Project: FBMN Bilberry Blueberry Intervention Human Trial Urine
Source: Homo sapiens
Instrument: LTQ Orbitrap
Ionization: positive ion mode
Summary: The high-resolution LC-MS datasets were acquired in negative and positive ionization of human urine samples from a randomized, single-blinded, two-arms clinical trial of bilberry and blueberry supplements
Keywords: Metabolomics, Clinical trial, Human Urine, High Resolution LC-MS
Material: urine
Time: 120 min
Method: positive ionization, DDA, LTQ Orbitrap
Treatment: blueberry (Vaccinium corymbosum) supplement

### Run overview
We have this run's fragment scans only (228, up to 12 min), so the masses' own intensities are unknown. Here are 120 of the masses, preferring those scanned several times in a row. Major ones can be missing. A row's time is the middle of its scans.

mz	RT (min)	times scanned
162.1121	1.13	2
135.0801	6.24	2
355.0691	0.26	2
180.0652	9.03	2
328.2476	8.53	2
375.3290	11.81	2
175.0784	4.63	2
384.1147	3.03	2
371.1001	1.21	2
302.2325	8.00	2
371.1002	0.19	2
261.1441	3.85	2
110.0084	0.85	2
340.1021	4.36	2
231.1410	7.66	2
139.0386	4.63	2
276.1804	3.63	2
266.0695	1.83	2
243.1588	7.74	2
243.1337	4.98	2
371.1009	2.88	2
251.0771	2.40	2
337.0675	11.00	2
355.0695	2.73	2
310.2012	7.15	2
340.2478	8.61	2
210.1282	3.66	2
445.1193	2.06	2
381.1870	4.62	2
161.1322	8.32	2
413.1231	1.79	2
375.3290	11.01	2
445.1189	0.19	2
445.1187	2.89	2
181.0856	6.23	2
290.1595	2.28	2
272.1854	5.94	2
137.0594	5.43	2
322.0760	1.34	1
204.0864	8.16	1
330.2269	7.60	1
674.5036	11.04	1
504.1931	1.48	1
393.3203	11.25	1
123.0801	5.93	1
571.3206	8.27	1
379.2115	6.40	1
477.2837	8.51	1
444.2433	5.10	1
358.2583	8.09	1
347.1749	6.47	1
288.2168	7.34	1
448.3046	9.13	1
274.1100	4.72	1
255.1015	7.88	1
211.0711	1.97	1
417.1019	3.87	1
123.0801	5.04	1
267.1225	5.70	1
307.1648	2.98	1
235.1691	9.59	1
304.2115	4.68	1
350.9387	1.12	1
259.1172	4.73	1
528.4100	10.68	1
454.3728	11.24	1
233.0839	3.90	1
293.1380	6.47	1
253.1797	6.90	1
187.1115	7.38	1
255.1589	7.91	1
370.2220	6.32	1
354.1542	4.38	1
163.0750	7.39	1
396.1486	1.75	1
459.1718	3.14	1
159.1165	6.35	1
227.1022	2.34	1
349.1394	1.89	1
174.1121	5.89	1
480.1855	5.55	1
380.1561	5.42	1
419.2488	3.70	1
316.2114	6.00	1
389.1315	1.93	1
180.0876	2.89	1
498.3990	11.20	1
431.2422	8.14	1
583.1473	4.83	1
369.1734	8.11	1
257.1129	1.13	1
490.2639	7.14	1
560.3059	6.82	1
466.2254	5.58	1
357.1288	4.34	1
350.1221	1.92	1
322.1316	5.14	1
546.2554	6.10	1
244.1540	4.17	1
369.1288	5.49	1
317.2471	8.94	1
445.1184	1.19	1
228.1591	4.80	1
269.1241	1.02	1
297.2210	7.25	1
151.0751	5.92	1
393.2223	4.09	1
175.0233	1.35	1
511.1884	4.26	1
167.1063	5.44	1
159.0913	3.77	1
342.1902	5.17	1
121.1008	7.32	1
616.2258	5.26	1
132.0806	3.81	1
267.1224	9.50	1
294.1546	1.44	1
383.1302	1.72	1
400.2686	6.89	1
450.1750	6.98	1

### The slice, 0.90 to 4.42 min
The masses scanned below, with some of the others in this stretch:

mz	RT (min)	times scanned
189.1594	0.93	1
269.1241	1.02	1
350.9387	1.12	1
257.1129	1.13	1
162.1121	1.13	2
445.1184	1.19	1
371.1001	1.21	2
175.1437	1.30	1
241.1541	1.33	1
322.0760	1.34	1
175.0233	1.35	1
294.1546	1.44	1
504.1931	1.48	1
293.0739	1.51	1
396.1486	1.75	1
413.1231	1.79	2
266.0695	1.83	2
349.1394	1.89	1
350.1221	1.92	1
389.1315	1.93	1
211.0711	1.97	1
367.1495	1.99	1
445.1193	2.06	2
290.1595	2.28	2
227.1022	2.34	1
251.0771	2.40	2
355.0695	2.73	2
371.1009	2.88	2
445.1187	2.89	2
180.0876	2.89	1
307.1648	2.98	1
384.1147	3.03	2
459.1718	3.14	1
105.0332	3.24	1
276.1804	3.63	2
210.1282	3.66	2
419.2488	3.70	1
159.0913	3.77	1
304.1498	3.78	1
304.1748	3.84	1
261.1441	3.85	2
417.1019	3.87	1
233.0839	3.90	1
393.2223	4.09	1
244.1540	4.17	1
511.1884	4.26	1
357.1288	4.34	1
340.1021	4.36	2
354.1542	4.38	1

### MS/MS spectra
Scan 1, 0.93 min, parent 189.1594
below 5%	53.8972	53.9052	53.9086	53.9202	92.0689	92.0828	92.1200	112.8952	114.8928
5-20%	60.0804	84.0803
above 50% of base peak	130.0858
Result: The ion is C9H21N2O2+.
Possible structures for C9H20N2O2 [M]+ (probability):
  Nepsilon,nepsilon,nepsilon-trimethyllysine, C[N+](C)(C)CCCCC(N)C(=O)[O-], p=42%
  none of these, p=58%
Peak assignments:
  m/z 60.0804 C3H10N+
  m/z 84.0803 C5H10N+
  m/z 130.0858 C6H12NO2+ (C3H9N lost)

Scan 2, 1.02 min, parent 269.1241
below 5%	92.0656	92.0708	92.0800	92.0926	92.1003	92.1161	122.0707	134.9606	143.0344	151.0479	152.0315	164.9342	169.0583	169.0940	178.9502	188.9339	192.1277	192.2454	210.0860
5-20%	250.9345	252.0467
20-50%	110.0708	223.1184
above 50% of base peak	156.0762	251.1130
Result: Likely formula C11H16N4O4 ([M+H]+, ion C11H17N4O4+).
Possible structures for C11H16N4O4 [M+H]+ (probability):
  Hydroxyprolyl-Histidine, O=C(O)C(Cc1cnc[nH]1)NC(=O)C1CC(O)CN1, p=6%
  N-Acetyl-L-carnosine, CC(=O)NCCC(=O)NC(Cc1cnc[nH]1)C(=O)O, p=4%
  none of these, p=90%
Peak assignments:
  m/z 110.0708 C5H8N3+
  m/z 156.0762 C6H10N3O2+
  m/z 223.1184 C10H15N4O2+ (CH2O2 lost)
  m/z 251.1130 C11H15N4O3+ (H2O lost)

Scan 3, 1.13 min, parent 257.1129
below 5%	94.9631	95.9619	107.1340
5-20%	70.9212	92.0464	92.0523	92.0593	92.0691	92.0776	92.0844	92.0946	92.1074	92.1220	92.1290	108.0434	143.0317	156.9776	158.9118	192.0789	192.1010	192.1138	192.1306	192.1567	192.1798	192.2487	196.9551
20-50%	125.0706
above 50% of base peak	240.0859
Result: The ion is C11H17N2O5+.
Peak assignments:
  m/z 108.0434 C6H6NO+
  m/z 125.0706 C6H9N2O+
  m/z 240.0859 C11H14NO5+ (NH3 lost)

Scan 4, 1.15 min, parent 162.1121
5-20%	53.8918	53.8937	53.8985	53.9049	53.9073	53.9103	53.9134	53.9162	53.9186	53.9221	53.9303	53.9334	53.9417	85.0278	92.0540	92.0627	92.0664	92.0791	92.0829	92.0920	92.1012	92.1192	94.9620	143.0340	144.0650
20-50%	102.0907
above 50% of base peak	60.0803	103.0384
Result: The ion is C7H16NO3+.
Peak assignments:
  m/z 60.0803 C3H10N+
  m/z 85.0278 C4H5O2+
  m/z 102.0907 C5H12NO+ (C2H4O2 lost)
  m/z 103.0384 C4H7O3+ (C3H9N lost)

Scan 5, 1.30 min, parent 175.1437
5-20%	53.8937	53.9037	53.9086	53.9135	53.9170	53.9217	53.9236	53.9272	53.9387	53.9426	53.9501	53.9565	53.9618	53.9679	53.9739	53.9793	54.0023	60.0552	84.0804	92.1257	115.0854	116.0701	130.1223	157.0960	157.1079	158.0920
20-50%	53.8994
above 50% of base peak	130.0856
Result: Likely formula C8H18N2O2 ([M+H]+, ion C8H19N2O2+). Much of the strong signal is not assigned to this ion.

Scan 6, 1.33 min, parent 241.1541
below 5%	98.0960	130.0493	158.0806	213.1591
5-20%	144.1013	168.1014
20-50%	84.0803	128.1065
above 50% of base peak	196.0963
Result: The ion is C12H21N2O3+.
Peak assignments:
  m/z 84.0803 C5H10N+
  m/z 128.1065 C7H14NO+
  m/z 144.1013 C7H14NO2+ (C5H7NO lost)
  m/z 168.1014 C9H14NO2+ (C3H7NO lost)
  m/z 196.0963 C10H14NO3+ (C2H7N lost)
  m/z 213.1591 C11H21N2O2+ (CO lost)

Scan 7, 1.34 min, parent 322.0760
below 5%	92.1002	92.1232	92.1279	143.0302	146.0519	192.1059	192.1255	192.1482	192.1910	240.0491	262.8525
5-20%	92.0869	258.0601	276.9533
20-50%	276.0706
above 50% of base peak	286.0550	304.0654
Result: Likely formula C11H15NO10 ([M+H]+, ion C11H16NO10+).
Peak assignments:
  m/z 258.0601 C10H12NO7+ (CH2O2 + H2O lost)
  m/z 276.0706 C10H14NO8+ (CH2O2 lost)
  m/z 286.0550 C11H12NO8+ (2 H2O lost)
  m/z 304.0654 C11H14NO9+ (H2O lost)

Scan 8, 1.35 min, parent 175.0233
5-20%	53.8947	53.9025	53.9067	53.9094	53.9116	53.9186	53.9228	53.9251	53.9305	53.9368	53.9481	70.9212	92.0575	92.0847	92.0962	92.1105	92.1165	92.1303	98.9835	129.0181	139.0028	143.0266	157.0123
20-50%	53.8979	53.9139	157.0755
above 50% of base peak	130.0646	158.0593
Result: Ion formula probably C6H7O6+. Much of the strong signal is not assigned to this ion.

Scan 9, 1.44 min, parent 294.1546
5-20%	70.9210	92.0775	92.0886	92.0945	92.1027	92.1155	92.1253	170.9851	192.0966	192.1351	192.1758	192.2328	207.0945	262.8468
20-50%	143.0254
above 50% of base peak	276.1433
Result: Ion formula probably C12H24NO7+. Much of the strong signal is not assigned to this ion.

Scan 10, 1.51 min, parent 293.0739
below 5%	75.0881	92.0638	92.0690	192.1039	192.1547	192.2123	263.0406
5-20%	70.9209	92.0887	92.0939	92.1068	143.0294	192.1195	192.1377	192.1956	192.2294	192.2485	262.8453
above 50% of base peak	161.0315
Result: Ion formula probably C11H14N2NaO6+. Another ion of the same compound would help confirm this.
Peak assignments:
  m/z 161.0315 C6H6N2NaO2+

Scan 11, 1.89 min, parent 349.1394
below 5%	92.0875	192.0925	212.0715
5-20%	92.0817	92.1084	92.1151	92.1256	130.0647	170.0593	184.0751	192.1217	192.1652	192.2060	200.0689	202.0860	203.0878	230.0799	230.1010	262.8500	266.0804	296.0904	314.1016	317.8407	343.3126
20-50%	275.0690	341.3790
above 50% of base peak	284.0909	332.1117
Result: Ion formula probably C17H21N2O6+.
Peak assignments:
  m/z 130.0647 C9H8N+
  m/z 170.0593 C11H8NO+
  m/z 184.0751 C12H10NO+
  m/z 202.0860 C12H12NO2+
  m/z 230.0799 C13H12NO3+
  m/z 230.1010 C10H16NO5+
  m/z 266.0804 C16H12NO3+
  m/z 284.0909 C16H14NO4+
  m/z 296.0904 C17H14NO4+ (2 H2O + NH3 lost)
  m/z 314.1016 C17H16NO5+ (H2O + NH3 lost)
  m/z 332.1117 C17H18NO6+ (NH3 lost)

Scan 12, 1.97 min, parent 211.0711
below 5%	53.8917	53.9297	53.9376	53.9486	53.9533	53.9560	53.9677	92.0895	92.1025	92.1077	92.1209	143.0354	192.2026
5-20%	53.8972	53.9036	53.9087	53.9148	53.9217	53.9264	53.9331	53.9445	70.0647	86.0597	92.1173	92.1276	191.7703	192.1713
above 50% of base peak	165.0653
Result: Likely formula C9H10N2O4 ([M+H]+, ion C9H11N2O4+). Class: Carboxylic acids and derivatives.
Peak assignments:
  m/z 70.0647 C4H8N+
  m/z 86.0597 C4H8NO+
  m/z 165.0653 C8H9N2O2+ (CH2O2 lost)

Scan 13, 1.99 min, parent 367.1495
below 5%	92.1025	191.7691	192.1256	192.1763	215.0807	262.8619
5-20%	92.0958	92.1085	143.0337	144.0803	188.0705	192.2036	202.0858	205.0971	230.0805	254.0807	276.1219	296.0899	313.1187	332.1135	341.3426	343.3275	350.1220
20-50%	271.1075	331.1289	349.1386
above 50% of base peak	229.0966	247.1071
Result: C17H22N2O7, [M+H]+: Tryptophan 2-C-mannoside or an isomer (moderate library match). NC(Cc1c(C2OC(CO)C(O)C(O)C2O)[nH]c2ccccc12)C(=O)O.
Peak assignments:
  m/z 144.0803 C10H10N+
  m/z 205.0971 C11H13N2O2+
  m/z 229.0966 C13H13N2O2+
  m/z 230.0805 C13H12NO3+
  m/z 247.1071 C13H15N2O3+
  m/z 331.1289 C17H19N2O5+ (2 H2O lost)
  m/z 349.1386 C17H21N2O6+ (H2O lost)
  m/z 350.1220 C17H20NO7+ (NH3 lost)

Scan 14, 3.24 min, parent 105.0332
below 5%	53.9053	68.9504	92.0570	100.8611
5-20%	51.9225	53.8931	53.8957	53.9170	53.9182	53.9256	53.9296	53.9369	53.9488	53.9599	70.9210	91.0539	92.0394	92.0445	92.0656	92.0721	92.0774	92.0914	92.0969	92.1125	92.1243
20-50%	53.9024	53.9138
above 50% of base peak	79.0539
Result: The ion is C7H5O+. May be an in-source fragment. Much of the strong signal is not assigned to this ion.

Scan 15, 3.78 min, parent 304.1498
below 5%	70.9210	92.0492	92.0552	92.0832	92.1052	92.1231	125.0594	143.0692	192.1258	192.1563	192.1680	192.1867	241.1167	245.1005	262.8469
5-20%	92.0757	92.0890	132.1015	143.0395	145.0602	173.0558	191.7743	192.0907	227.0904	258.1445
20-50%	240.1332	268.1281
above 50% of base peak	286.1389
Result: Likely formula C12H21N3O6 ([M+H]+, ion C12H22N3O6+).
Peak assignments:
  m/z 92.0492 C6H6N+
  m/z 132.1015 C6H14NO2+
  m/z 145.0602 C5H9N2O3+
  m/z 173.0558 C6H9N2O4+
  m/z 227.0904 C11H15O5+ (CH7N3O lost)
  m/z 240.1332 C11H18N3O3+ (CH2O2 + H2O lost)
  m/z 241.1167 C11H17N2O4+ (CH5NO2 lost)
  m/z 245.1005 C11H17O6+ (CH5N3 lost)
  m/z 258.1445 C11H20N3O4+ (CH2O2 lost)
  m/z 268.1281 C12H18N3O4+ (2 H2O lost)
  m/z 286.1389 C12H20N3O5+ (H2O lost)

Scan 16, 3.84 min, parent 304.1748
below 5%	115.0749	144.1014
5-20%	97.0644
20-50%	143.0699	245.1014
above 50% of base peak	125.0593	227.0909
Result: The ion is C14H26NO6+.
Peak assignments:
  m/z 97.0644 C6H9O+
  m/z 115.0749 C6H11O2+
  m/z 125.0593 C7H9O2+
  m/z 143.0699 C7H11O3+
  m/z 227.0909 C11H15O5+
  m/z 245.1014 C11H17O6+ (C3H9N lost)

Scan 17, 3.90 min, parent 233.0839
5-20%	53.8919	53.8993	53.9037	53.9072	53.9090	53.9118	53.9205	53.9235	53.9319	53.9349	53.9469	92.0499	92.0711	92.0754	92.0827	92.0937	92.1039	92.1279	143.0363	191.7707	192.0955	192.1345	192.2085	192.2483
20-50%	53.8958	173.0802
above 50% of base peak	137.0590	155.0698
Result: Ion formula probably C10H17O4S+. Much of the strong signal is not assigned to this ion.

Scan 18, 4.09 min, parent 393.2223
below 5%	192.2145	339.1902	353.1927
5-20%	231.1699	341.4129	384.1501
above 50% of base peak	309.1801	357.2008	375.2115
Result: Likely formula C17H32N2O8 ([M+H]+, ion C17H33N2O8+).
Peak assignments:
  m/z 231.1699 C11H23N2O3+
  m/z 309.1801 C16H25N2O4+
  m/z 339.1902 C17H27N2O5+ (3 H2O lost)
  m/z 357.2008 C17H29N2O6+ (2 H2O lost)
  m/z 375.2115 C17H31N2O7+ (H2O lost)

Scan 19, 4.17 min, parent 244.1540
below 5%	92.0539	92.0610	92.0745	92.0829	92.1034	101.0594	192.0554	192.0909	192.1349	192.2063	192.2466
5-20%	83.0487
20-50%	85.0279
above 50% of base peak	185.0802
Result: The ion is C12H22NO4+. Class: Fatty Acyls.
Peak assignments:
  m/z 83.0487 C5H7O+
  m/z 85.0279 C4H5O2+
  m/z 185.0802 C9H13O4+ (C3H9N lost)

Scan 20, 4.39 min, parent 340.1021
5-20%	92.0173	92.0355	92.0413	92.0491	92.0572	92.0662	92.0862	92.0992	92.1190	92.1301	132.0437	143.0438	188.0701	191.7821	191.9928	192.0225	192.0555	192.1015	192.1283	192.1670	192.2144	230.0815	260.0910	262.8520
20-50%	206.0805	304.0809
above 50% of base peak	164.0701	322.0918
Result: Likely formula C15H17NO8 ([M+H]+, ion C15H18NO8+).
Peak assignments:
  m/z 92.0491 C6H6N+
  m/z 132.0437 C8H6NO+
  m/z 164.0701 C9H10NO2+
  m/z 188.0701 C11H10NO2+
  m/z 192.1015 C11H14NO2+
  m/z 206.0805 C11H12NO3+
  m/z 230.0815 C13H12NO3+
  m/z 260.0910 C14H14NO4+ (CH4O4 lost)
  m/z 304.0809 C15H14NO6+ (2 H2O lost)
  m/z 322.0918 C15H16NO7+ (H2O lost)

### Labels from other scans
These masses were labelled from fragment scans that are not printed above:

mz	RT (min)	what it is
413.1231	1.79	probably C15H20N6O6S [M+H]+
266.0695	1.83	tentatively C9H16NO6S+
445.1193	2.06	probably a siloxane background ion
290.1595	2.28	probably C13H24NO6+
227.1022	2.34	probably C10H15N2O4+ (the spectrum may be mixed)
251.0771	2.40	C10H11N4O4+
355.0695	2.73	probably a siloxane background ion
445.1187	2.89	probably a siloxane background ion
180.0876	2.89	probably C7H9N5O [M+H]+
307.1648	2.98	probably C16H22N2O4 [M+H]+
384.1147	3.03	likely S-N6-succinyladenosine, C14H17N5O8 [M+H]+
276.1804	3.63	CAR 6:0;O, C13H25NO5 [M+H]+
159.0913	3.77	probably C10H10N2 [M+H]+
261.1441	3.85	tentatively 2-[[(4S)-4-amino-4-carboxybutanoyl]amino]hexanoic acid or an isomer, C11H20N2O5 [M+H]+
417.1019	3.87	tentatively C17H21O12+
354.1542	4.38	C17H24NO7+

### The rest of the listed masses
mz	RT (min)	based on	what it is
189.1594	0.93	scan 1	C9H21N2O2+
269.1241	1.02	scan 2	probably C11H16N4O4 [M+H]+
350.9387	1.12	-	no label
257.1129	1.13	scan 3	C11H17N2O5+
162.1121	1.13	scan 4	C7H16NO3+
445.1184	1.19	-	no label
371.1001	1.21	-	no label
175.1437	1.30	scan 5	probably C8H18N2O2 [M+H]+ (the spectrum may be mixed)
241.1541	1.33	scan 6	C12H21N2O3+
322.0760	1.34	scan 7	probably C11H15NO10 [M+H]+
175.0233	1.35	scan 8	tentatively C6H7O6+ (the spectrum may be mixed)
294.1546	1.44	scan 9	tentatively C12H24NO7+ (the spectrum may be mixed)
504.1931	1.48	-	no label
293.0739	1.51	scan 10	tentatively C11H14N2NaO6+
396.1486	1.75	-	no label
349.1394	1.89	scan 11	tentatively C17H21N2O6+
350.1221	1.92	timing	probably [M+H-NH3]+ of the molecule that gives 367.1495 (tentatively Tryptophan 2-C-mannoside or an isomer)
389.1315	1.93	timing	probably [M+Na]+ of the molecule that gives 367.1495 (tentatively Tryptophan 2-C-mannoside or an isomer)
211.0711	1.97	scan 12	probably C9H10N2O4 [M+H]+
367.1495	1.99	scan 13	tentatively Tryptophan 2-C-mannoside or an isomer, C17H22N2O7 [M+H]+
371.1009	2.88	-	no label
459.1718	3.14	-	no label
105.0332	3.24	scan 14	probably C7H5O+ (the spectrum may be mixed)
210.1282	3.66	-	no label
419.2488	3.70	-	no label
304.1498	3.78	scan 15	probably C12H21N3O6 [M+H]+
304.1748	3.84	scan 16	C14H26NO6+
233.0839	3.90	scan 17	tentatively C10H17O4S+ (the spectrum may be mixed)
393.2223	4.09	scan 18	probably C17H32N2O8 [M+H]+
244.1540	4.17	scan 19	C12H22NO4+
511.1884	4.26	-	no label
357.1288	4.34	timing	probably [M+NH4]+ of the molecule that gives 340.1021 (C15H17NO8)
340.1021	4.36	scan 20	probably C15H17NO8 [M+H]+

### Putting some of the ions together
- At 1.99 min, 3 masses probably come from one molecule, tentatively Tryptophan 2-C-mannoside or an isomer (C17H22N2O7): 367.1495 [M+H]+, 389.1315 [M+Na]+ and 350.1221 [M+H-NH3]+.
- At 4.36 min, 2 masses probably come from one molecule, C15H17NO8: 340.1021 [M+H]+ and 357.1288 [M+NH4]+.